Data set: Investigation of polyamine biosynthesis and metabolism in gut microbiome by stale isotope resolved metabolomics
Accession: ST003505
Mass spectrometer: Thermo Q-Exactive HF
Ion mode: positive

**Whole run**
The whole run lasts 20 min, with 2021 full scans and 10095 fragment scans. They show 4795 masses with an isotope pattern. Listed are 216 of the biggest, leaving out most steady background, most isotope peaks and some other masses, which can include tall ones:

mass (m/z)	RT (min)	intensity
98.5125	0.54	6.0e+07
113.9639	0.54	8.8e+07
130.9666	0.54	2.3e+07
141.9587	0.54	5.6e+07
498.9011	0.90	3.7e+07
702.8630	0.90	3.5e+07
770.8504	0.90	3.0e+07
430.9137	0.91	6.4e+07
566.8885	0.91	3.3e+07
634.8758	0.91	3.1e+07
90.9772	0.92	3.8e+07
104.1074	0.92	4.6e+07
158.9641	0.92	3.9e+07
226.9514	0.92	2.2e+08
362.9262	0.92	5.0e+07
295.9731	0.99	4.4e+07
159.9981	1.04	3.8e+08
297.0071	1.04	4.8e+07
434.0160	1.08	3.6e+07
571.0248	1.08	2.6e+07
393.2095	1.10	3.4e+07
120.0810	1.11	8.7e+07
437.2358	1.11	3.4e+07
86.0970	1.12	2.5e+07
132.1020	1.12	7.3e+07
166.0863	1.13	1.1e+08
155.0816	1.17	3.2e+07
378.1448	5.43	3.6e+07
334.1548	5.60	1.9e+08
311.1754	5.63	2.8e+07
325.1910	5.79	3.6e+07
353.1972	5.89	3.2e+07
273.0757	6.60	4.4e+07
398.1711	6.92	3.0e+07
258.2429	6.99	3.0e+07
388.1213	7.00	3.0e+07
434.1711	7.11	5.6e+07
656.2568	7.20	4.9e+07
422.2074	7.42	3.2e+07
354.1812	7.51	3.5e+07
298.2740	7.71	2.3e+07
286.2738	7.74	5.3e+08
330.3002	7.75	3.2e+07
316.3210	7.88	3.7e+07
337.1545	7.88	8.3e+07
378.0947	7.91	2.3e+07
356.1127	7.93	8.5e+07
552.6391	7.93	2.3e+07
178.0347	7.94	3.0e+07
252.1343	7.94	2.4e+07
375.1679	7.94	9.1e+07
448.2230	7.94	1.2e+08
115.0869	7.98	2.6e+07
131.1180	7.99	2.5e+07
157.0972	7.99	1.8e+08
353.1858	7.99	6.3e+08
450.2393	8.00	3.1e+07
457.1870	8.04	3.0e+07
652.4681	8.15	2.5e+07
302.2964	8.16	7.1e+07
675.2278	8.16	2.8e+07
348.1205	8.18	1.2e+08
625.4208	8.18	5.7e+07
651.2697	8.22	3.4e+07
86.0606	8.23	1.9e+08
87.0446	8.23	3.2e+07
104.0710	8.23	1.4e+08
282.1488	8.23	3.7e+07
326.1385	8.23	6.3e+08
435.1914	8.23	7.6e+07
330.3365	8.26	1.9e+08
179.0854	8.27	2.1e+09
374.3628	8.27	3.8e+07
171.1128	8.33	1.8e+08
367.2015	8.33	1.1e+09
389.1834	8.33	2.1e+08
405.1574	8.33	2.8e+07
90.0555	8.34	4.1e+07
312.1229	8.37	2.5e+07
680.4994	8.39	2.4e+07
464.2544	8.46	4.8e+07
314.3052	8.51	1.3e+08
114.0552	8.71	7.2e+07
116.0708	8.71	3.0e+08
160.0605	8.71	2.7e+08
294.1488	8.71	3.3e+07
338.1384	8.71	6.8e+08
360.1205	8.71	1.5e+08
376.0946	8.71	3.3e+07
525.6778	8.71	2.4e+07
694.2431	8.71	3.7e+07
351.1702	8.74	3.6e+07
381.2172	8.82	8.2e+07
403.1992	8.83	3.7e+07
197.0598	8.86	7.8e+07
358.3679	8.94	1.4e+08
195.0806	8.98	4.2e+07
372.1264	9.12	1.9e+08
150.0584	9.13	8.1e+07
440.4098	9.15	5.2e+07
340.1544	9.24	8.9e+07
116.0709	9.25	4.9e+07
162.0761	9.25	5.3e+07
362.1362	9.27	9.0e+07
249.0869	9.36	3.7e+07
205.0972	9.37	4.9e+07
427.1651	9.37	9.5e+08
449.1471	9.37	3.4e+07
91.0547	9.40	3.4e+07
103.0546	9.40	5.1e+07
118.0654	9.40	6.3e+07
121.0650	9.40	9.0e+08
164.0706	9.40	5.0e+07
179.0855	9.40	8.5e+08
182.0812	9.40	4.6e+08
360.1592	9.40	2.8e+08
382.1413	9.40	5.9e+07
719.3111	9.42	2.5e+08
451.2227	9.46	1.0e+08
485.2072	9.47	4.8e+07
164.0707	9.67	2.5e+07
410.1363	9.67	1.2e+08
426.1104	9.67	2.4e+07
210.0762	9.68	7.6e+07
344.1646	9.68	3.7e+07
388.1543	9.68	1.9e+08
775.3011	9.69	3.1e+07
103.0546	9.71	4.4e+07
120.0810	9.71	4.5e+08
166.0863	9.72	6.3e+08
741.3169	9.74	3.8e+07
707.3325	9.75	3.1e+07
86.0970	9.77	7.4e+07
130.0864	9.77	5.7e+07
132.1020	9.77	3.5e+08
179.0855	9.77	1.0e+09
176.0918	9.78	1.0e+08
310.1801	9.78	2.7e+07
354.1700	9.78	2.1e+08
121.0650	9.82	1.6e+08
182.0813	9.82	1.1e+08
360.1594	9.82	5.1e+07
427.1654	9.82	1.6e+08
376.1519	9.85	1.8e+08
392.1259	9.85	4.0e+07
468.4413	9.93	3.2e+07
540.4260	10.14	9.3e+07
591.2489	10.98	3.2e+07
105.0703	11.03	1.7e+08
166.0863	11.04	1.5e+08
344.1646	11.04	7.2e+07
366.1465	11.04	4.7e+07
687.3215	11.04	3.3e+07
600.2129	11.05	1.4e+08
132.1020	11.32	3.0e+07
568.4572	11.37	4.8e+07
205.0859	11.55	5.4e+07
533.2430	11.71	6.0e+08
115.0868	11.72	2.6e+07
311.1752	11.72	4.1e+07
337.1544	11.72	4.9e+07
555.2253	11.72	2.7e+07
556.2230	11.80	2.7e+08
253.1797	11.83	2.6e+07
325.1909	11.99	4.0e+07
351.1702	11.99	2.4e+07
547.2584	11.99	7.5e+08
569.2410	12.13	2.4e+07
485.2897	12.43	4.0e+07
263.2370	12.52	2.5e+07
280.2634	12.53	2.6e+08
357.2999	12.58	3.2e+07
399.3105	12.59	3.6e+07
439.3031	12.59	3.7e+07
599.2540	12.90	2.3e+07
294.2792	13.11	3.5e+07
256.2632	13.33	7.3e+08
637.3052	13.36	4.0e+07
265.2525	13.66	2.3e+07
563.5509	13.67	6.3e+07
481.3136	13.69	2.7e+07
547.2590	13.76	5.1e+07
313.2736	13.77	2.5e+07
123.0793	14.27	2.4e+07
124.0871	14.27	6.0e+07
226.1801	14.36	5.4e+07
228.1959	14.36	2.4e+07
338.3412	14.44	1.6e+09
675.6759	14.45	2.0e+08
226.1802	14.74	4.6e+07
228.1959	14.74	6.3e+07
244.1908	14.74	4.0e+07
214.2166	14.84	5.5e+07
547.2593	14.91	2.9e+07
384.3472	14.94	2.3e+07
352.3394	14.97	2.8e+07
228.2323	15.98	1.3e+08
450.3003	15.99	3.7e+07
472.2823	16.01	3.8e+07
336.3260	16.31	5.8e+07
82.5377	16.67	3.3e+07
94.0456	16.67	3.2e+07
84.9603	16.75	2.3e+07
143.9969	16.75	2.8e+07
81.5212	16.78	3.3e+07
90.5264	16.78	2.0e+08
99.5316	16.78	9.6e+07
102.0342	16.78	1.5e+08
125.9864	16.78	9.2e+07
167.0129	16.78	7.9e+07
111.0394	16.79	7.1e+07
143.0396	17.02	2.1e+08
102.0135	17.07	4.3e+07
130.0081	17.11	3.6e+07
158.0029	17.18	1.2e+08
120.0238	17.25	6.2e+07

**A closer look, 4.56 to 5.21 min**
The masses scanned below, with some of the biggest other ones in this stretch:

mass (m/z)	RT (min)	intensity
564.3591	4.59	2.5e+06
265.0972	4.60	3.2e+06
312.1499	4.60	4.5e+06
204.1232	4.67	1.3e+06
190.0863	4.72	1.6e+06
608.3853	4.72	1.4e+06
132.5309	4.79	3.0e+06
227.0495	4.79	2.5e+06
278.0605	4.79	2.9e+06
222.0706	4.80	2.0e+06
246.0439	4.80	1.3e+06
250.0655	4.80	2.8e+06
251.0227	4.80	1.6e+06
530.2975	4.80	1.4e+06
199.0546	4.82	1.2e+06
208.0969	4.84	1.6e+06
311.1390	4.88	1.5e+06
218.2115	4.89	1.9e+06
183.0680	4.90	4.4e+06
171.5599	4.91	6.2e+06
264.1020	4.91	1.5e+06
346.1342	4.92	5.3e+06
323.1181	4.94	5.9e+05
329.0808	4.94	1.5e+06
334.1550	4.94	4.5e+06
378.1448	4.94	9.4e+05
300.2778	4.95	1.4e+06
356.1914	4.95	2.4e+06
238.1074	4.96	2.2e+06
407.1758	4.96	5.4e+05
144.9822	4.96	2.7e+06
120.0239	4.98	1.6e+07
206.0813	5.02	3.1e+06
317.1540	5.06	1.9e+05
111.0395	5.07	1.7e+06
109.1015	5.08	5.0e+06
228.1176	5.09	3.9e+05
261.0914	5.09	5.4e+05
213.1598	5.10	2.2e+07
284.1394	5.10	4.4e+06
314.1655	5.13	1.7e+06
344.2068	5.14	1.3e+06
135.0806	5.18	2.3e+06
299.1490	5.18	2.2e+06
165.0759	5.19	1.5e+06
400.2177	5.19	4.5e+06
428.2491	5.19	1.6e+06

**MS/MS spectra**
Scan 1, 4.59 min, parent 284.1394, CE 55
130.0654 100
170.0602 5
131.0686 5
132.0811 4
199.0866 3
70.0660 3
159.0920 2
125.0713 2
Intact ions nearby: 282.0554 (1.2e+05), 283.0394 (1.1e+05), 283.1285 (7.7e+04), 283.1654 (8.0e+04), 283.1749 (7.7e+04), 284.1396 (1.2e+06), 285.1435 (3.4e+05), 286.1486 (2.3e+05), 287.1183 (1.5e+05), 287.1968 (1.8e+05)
Putatively cyclo(L-Trp-L-Pro) (C16H17N3O2, [M+H]+): C1CCN2C(=O)C(Cc3c[nH]c4ccccc34)NC(=O)C12.
Assigned peaks: 125.0713 = C6H9N2O+; 130.0654 = C9H8N+ indolylmethyl (quinolinium); 132.0811 = C9H10N+ from *Cc1c[nH]c2ccccc12; 159.0920 = C10H11N2+ tryptophan immonium; 170.0602 = C11H8NO+

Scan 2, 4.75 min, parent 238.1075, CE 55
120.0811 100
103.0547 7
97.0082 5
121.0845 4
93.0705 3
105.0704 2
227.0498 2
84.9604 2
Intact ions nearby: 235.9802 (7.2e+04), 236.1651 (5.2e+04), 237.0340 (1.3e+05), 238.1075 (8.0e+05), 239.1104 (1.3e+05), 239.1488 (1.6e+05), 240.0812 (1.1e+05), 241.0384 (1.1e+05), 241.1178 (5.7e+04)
C12H15NO4, seen as [M+H]+; assigned to N-lactoyl-phenylalanine, CC(O)C(=O)NC(Cc1ccccc1)C(=O)O. Class: Carboxylic acids and derivatives.
Assigned peaks: 103.0547 = C8H7+; 120.0811 = C8H10N+ phenylalanine immonium
Possible structures for C12H15NO4 [M+H]+ (probability): 90% N-lactoyl-phenylalanine, CC(O)C(=O)NC(Cc1ccccc1)C(=O)O; 10% other

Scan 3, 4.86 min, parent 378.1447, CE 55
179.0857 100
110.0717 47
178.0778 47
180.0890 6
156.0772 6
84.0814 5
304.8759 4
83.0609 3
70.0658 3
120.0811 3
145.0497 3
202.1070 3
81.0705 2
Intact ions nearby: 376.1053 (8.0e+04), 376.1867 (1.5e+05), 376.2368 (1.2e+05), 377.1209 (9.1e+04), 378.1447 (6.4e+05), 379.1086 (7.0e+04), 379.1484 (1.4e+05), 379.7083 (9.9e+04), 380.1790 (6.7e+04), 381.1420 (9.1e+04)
Likely formula C21H19N3O4 ([M+H]+, ion C21H20N3O4+).
Assigned peaks: 84.0814 = C5H10N+; 110.0717 = C5H8N3+; 156.0772 = C6H10N3O2+; 178.0778 = C14H10+•; 179.0857 = C14H11+
Possible structures for C21H19N3O4 [M+H]+ (probability): 55% O=C(NC(Cc1cnc[nH]1)C(=O)O)OCC1c2ccccc2-c2ccccc21; 4% NC(Cc1cnc[nH]1)(C(=O)O)C(=O)OCC1c2ccccc2-c2ccccc21; 4% O=C(NC(Cc1ccn[nH]1)C(=O)O)OCC1c2ccccc2-c2ccccc21; 3% O=C(NC(Cn1cccn1)C(=O)O)OCC1c2ccccc2-c2ccccc21; 34% other

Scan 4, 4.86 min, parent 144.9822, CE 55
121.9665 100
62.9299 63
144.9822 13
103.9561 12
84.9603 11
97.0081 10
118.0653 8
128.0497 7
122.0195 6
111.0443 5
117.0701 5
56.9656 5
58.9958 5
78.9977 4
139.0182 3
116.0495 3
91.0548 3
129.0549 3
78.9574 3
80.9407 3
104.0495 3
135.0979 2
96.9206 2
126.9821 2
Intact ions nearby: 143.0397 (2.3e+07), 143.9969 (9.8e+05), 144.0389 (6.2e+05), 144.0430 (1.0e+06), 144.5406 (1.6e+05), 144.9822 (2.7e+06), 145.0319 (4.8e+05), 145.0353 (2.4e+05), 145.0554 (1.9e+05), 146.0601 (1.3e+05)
Reads as inorganic or metal-containing ion.

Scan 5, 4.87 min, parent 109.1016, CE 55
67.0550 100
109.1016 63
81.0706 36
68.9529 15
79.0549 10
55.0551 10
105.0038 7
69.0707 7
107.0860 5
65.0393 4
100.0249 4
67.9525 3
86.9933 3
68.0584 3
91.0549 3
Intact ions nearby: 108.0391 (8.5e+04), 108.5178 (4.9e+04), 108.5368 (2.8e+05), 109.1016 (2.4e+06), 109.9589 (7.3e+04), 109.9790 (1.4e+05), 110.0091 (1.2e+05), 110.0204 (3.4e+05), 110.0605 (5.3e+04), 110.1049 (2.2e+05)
Ion formula C8H13+; adduct and structure open. May be an in-source fragment.
Assigned peaks: 55.0551 = C4H7+ (C4H6 lost); 65.0393 = C5H5+ (C3H8 lost); 67.0550 = C5H7+ (C3H6 lost); 69.0707 = C5H9+ (C3H4 lost); 79.0549 = C6H7+ (C2H6 lost); 81.0706 = C6H9+ (C2H4 lost); 109.1016 = C8H13+ (precursor)

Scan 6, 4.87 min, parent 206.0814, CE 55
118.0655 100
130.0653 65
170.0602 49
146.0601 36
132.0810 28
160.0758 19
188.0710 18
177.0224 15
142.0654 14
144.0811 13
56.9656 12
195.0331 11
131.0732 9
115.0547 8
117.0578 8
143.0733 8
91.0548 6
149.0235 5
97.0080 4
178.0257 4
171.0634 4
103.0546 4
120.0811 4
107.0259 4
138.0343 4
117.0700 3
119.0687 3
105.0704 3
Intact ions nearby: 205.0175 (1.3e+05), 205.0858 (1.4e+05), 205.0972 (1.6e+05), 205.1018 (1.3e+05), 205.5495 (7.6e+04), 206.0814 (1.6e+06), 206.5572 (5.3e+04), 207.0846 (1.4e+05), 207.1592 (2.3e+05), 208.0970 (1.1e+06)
Level 2: Indolelactic acid | C11H11NO3 | [M+H]+ | OC(=O)C(O)Cc1c[nH]c2ccccc12.
Assigned peaks: 103.0546 = C8H7+; 105.0704 = C8H9+; 115.0547 = C9H7+ (C2H5NO3 lost); 118.0655 = C8H8N+ from *c1c[nH]c2ccccc12; 130.0653 = C9H8N+ indolylmethyl (quinolinium); 132.0810 = C9H10N+ from *Cc1c[nH]c2ccccc12; 142.0654 = C10H8N+ (CH2O2 + H2O lost); 144.0811 = C10H10N+ (CH2O3 lost); 146.0601 = C9H8NO+ (C2H4O2 lost); 160.0758 = C10H10NO+ (CH2O2 lost); 170.0602 = C11H8NO+ (2 H2O lost); 188.0710 = C11H10NO2+ (H2O lost)

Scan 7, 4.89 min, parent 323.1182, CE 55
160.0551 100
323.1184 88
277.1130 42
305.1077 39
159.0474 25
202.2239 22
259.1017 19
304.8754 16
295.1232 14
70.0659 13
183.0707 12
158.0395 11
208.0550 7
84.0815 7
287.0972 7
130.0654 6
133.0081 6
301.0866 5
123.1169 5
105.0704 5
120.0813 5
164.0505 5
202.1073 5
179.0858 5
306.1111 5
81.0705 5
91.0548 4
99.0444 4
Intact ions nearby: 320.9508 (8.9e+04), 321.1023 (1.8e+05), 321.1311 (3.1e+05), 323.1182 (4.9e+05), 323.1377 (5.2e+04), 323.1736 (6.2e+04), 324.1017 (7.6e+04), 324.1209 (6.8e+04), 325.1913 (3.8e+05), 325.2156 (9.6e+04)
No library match. Tentative formulas, best first: C14H19N4O3S+ 0.28. Neutral losses: CH2O2 to 277.1130. Small ions: 130.0654 C9H8N+, 120.0813 C8H10N+, 105.0704 C8H9+, 84.0815 C5H10N+, 70.0659 C4H8N+.

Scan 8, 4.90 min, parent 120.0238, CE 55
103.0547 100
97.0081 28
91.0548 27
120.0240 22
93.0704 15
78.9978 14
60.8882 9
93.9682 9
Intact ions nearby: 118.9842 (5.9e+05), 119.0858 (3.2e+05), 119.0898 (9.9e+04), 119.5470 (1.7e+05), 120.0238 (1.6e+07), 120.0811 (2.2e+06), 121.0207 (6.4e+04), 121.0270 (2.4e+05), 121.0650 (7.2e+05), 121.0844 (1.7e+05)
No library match. Formula: undetermined.

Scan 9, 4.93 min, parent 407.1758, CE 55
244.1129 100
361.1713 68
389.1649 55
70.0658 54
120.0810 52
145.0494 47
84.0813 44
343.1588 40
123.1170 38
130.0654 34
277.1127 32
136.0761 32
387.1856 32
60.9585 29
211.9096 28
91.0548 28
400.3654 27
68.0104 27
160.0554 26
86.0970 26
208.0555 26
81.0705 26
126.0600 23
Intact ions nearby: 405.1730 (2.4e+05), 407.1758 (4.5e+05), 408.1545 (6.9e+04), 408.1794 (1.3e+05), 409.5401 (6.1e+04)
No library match. Formula: undetermined. Neutral losses: CH2O2 to 361.1713. Small ions: 136.0761 C8H10NO+, 130.0654 C9H8N+, 123.1170 C9H15+, 120.0810 C8H10N+, 91.0548 C7H7+, 86.0970 C5H12N+, 84.0813 C5H10N+, 81.0705 C6H9+, 70.0658 C4H8N+.

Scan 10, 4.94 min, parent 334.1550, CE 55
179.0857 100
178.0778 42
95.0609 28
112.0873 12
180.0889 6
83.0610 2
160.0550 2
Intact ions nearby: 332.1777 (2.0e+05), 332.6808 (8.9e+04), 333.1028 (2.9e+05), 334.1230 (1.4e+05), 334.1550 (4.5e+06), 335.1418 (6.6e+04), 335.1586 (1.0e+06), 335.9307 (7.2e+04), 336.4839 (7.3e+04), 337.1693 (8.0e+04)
Likely formula C20H19N3O2 ([M+H]+, ion C20H20N3O2+).
Assigned peaks: 95.0609 = C5H7N2+; 112.0873 = C5H10N3+; 178.0778 = C14H10+•; 179.0857 = C14H11+

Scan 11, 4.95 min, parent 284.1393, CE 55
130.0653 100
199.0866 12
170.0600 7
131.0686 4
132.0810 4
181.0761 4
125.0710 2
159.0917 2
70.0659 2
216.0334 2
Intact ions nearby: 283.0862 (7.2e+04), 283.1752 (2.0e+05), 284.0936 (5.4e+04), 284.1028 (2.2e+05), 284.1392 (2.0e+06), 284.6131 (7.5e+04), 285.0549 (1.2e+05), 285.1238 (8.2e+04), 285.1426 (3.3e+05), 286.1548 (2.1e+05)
cyclo(L-Trp-L-Pro), C16H17N3O2, [M+H]+, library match (level 2). SMILES O=C1NC(Cc2c[nH]c3ccccc23)C(=O)N2CCCC12.
Assigned peaks: 125.0710 = C6H9N2O+; 130.0653 = C9H8N+ indolylmethyl (quinolinium); 132.0810 = C9H10N+ from *Cc1c[nH]c2ccccc12; 159.0917 = C10H11N2+ tryptophan immonium; 170.0600 = C11H8NO+

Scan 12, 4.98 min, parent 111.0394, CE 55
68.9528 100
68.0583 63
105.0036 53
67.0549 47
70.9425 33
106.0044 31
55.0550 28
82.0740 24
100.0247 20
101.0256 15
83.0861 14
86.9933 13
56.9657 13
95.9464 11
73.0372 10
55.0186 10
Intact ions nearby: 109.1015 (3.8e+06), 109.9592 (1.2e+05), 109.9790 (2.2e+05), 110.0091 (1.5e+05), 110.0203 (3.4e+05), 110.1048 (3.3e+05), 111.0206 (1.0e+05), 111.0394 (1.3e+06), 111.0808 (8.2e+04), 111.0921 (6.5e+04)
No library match. Formula: undetermined.

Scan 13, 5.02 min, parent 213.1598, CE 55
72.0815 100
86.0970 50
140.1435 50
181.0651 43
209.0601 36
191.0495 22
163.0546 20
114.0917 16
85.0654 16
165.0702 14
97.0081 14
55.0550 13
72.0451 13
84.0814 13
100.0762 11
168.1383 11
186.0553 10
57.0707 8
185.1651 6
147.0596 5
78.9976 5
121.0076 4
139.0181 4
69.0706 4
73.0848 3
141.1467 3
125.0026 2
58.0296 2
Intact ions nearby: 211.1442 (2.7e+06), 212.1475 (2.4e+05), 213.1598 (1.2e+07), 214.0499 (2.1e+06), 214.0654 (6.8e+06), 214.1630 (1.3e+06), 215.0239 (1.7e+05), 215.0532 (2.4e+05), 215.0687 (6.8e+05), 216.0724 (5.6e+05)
Ion formula C11H21N2O2+; adduct and structure open. Class: Carboxylic acids and derivatives.
Assigned peaks: 55.0550 = C4H7+; 57.0707 = C4H9+; 72.0451 = C3H6NO+; 72.0815 = C4H10N+; 84.0814 = C5H10N+; 85.0654 = C5H9O+; 86.0970 = C5H12N+; 100.0762 = C5H10NO+; 114.0917 = C6H12NO+ (C5H9NO lost); 140.1435 = C9H18N+ (C2H3NO2 lost); 168.1383 = C10H18NO+ (CH3NO lost); 185.1651 = C10H21N2O+ (CO lost)

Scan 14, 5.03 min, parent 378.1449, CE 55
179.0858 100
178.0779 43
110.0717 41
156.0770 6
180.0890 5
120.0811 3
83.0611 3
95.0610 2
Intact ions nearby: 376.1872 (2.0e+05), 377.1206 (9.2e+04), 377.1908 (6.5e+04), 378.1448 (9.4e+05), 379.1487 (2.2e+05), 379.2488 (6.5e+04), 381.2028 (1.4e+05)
Likely formula C21H19N3O4 ([M+H]+, ion C21H20N3O4+).
Assigned peaks: 110.0717 = C5H8N3+; 156.0770 = C6H10N3O2+; 178.0779 = C14H10+•; 179.0858 = C14H11+
Possible structures for C21H19N3O4 [M+H]+ (probability): 55% O=C(NC(Cc1cnc[nH]1)C(=O)O)OCC1c2ccccc2-c2ccccc21; 4% NC(Cc1cnc[nH]1)(C(=O)O)C(=O)OCC1c2ccccc2-c2ccccc21; 4% O=C(NC(Cc1ccn[nH]1)C(=O)O)OCC1c2ccccc2-c2ccccc21; 3% O=C(NC(Cn1cccn1)C(=O)O)OCC1c2ccccc2-c2ccccc21; 34% other

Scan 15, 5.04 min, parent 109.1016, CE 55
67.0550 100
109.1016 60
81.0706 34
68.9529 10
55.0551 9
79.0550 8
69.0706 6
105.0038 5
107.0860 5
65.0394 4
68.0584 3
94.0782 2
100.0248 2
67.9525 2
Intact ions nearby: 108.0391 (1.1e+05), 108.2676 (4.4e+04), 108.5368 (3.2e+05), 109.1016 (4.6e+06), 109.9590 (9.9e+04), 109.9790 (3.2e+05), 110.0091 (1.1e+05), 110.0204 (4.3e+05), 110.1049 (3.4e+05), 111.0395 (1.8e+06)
Ion formula C8H13+; adduct and structure open.
Assigned peaks: 55.0551 = C4H7+ (C4H6 lost); 65.0394 = C5H5+ (C3H8 lost); 67.0550 = C5H7+ (C3H6 lost); 69.0706 = C5H9+ (C3H4 lost); 79.0550 = C6H7+ (C2H6 lost); 81.0706 = C6H9+ (C2H4 lost); 109.1016 = C8H13+ (precursor)

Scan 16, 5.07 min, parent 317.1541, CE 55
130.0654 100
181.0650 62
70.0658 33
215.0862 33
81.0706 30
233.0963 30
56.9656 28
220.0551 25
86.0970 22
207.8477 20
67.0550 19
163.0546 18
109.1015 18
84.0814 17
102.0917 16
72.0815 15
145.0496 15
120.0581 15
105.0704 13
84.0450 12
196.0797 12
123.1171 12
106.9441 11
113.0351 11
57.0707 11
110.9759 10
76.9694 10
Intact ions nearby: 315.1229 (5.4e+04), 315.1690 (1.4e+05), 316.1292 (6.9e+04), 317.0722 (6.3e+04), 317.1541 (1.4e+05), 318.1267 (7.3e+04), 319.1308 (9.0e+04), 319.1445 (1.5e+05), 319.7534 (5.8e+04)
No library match. Formula: undetermined. Small ions: 130.0654 C9H8N+, 123.1171 C9H15+, 113.0351 C4H5N2O2+, 109.1015 C8H13+, 105.0704 C8H9+, 102.0917 C5H12NO+, 86.0970 C5H12N+, 84.0814 C5H10N+, 84.0450 C4H6NO+, 81.0706 C6H9+, 72.0815 C4H10N+, 70.0658 C4H8N+, 67.0550 C5H7+.

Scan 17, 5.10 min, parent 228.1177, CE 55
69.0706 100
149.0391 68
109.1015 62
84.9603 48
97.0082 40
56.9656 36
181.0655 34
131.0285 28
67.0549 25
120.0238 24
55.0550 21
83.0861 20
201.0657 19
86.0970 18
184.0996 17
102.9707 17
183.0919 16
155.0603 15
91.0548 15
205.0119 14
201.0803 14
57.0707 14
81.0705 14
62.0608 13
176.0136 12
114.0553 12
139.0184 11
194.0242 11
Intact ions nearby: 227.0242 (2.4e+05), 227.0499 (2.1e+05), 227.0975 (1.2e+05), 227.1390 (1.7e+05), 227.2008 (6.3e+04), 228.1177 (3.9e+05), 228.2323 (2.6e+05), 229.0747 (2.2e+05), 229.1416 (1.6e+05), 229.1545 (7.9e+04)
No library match. Formula: undetermined. Small ions: 109.1015 C8H13+, 91.0548 C7H7+, 86.0970 C5H12N+, 83.0861 C6H11+, 81.0705 C6H9+, 69.0706 C5H9+, 67.0549 C5H7+.

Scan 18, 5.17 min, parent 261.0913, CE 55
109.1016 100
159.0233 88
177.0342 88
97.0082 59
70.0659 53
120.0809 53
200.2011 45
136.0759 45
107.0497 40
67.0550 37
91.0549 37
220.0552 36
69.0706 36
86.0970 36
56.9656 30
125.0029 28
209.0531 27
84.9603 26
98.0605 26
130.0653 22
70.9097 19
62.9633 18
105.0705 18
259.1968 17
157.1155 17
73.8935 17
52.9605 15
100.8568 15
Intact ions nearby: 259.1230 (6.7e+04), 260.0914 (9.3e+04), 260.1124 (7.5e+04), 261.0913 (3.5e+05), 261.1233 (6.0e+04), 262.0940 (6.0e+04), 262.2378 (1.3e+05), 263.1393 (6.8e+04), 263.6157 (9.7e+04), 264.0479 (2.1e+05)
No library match. Formula: undetermined. Small ions: 136.0759 C8H10NO+, 130.0653 C9H8N+, 120.0809 C8H10N+, 109.1016 C8H13+, 107.0497 C7H7O+, 105.0705 C8H9+, 98.0605 C5H8NO+, 91.0549 C7H7+, 86.0970 C5H12N+, 70.0659 C4H8N+, 69.0706 C5H9+.

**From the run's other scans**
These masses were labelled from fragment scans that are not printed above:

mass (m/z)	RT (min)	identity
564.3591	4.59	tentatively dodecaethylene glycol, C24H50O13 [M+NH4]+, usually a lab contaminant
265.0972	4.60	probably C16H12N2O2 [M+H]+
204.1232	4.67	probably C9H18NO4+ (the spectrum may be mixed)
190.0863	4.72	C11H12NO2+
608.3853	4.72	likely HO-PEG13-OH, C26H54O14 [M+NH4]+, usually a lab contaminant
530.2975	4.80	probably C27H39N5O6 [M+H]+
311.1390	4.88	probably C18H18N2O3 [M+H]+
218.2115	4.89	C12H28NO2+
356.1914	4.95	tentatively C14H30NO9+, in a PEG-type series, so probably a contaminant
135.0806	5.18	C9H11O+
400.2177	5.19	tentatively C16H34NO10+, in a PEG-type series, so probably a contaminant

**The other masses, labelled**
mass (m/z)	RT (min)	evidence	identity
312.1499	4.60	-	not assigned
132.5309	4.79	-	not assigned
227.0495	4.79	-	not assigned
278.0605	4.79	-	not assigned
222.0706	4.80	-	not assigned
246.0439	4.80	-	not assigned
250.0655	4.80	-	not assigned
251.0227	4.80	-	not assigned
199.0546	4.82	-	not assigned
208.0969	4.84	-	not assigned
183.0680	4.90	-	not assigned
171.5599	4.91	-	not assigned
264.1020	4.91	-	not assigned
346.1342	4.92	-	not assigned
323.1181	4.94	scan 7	not assigned
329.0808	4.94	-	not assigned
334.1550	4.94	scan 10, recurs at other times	probably C20H19N3O2 [M+H]+ (perhaps background, or a peak's tail)
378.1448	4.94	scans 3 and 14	probably C21H19N3O4 [M+H]+
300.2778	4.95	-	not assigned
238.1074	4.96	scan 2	N-lactoyl-phenylalanine, C12H15NO4 [M+H]+
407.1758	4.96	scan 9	not assigned
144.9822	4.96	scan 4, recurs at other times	probably an inorganic or metal-containing ion (perhaps background, or a peak's tail)
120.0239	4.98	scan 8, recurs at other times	not assigned (perhaps background, or a peak's tail)
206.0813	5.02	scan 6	putatively Indolelactic acid, C11H11NO3 [M+H]+
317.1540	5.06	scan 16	not assigned
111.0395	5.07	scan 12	not assigned
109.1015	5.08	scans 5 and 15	C8H13+
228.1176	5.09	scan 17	not assigned
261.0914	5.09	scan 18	not assigned
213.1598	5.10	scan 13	C11H21N2O2+
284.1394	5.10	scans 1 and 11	putatively cyclo(L-Trp-L-Pro), C16H17N3O2 [M+H]+
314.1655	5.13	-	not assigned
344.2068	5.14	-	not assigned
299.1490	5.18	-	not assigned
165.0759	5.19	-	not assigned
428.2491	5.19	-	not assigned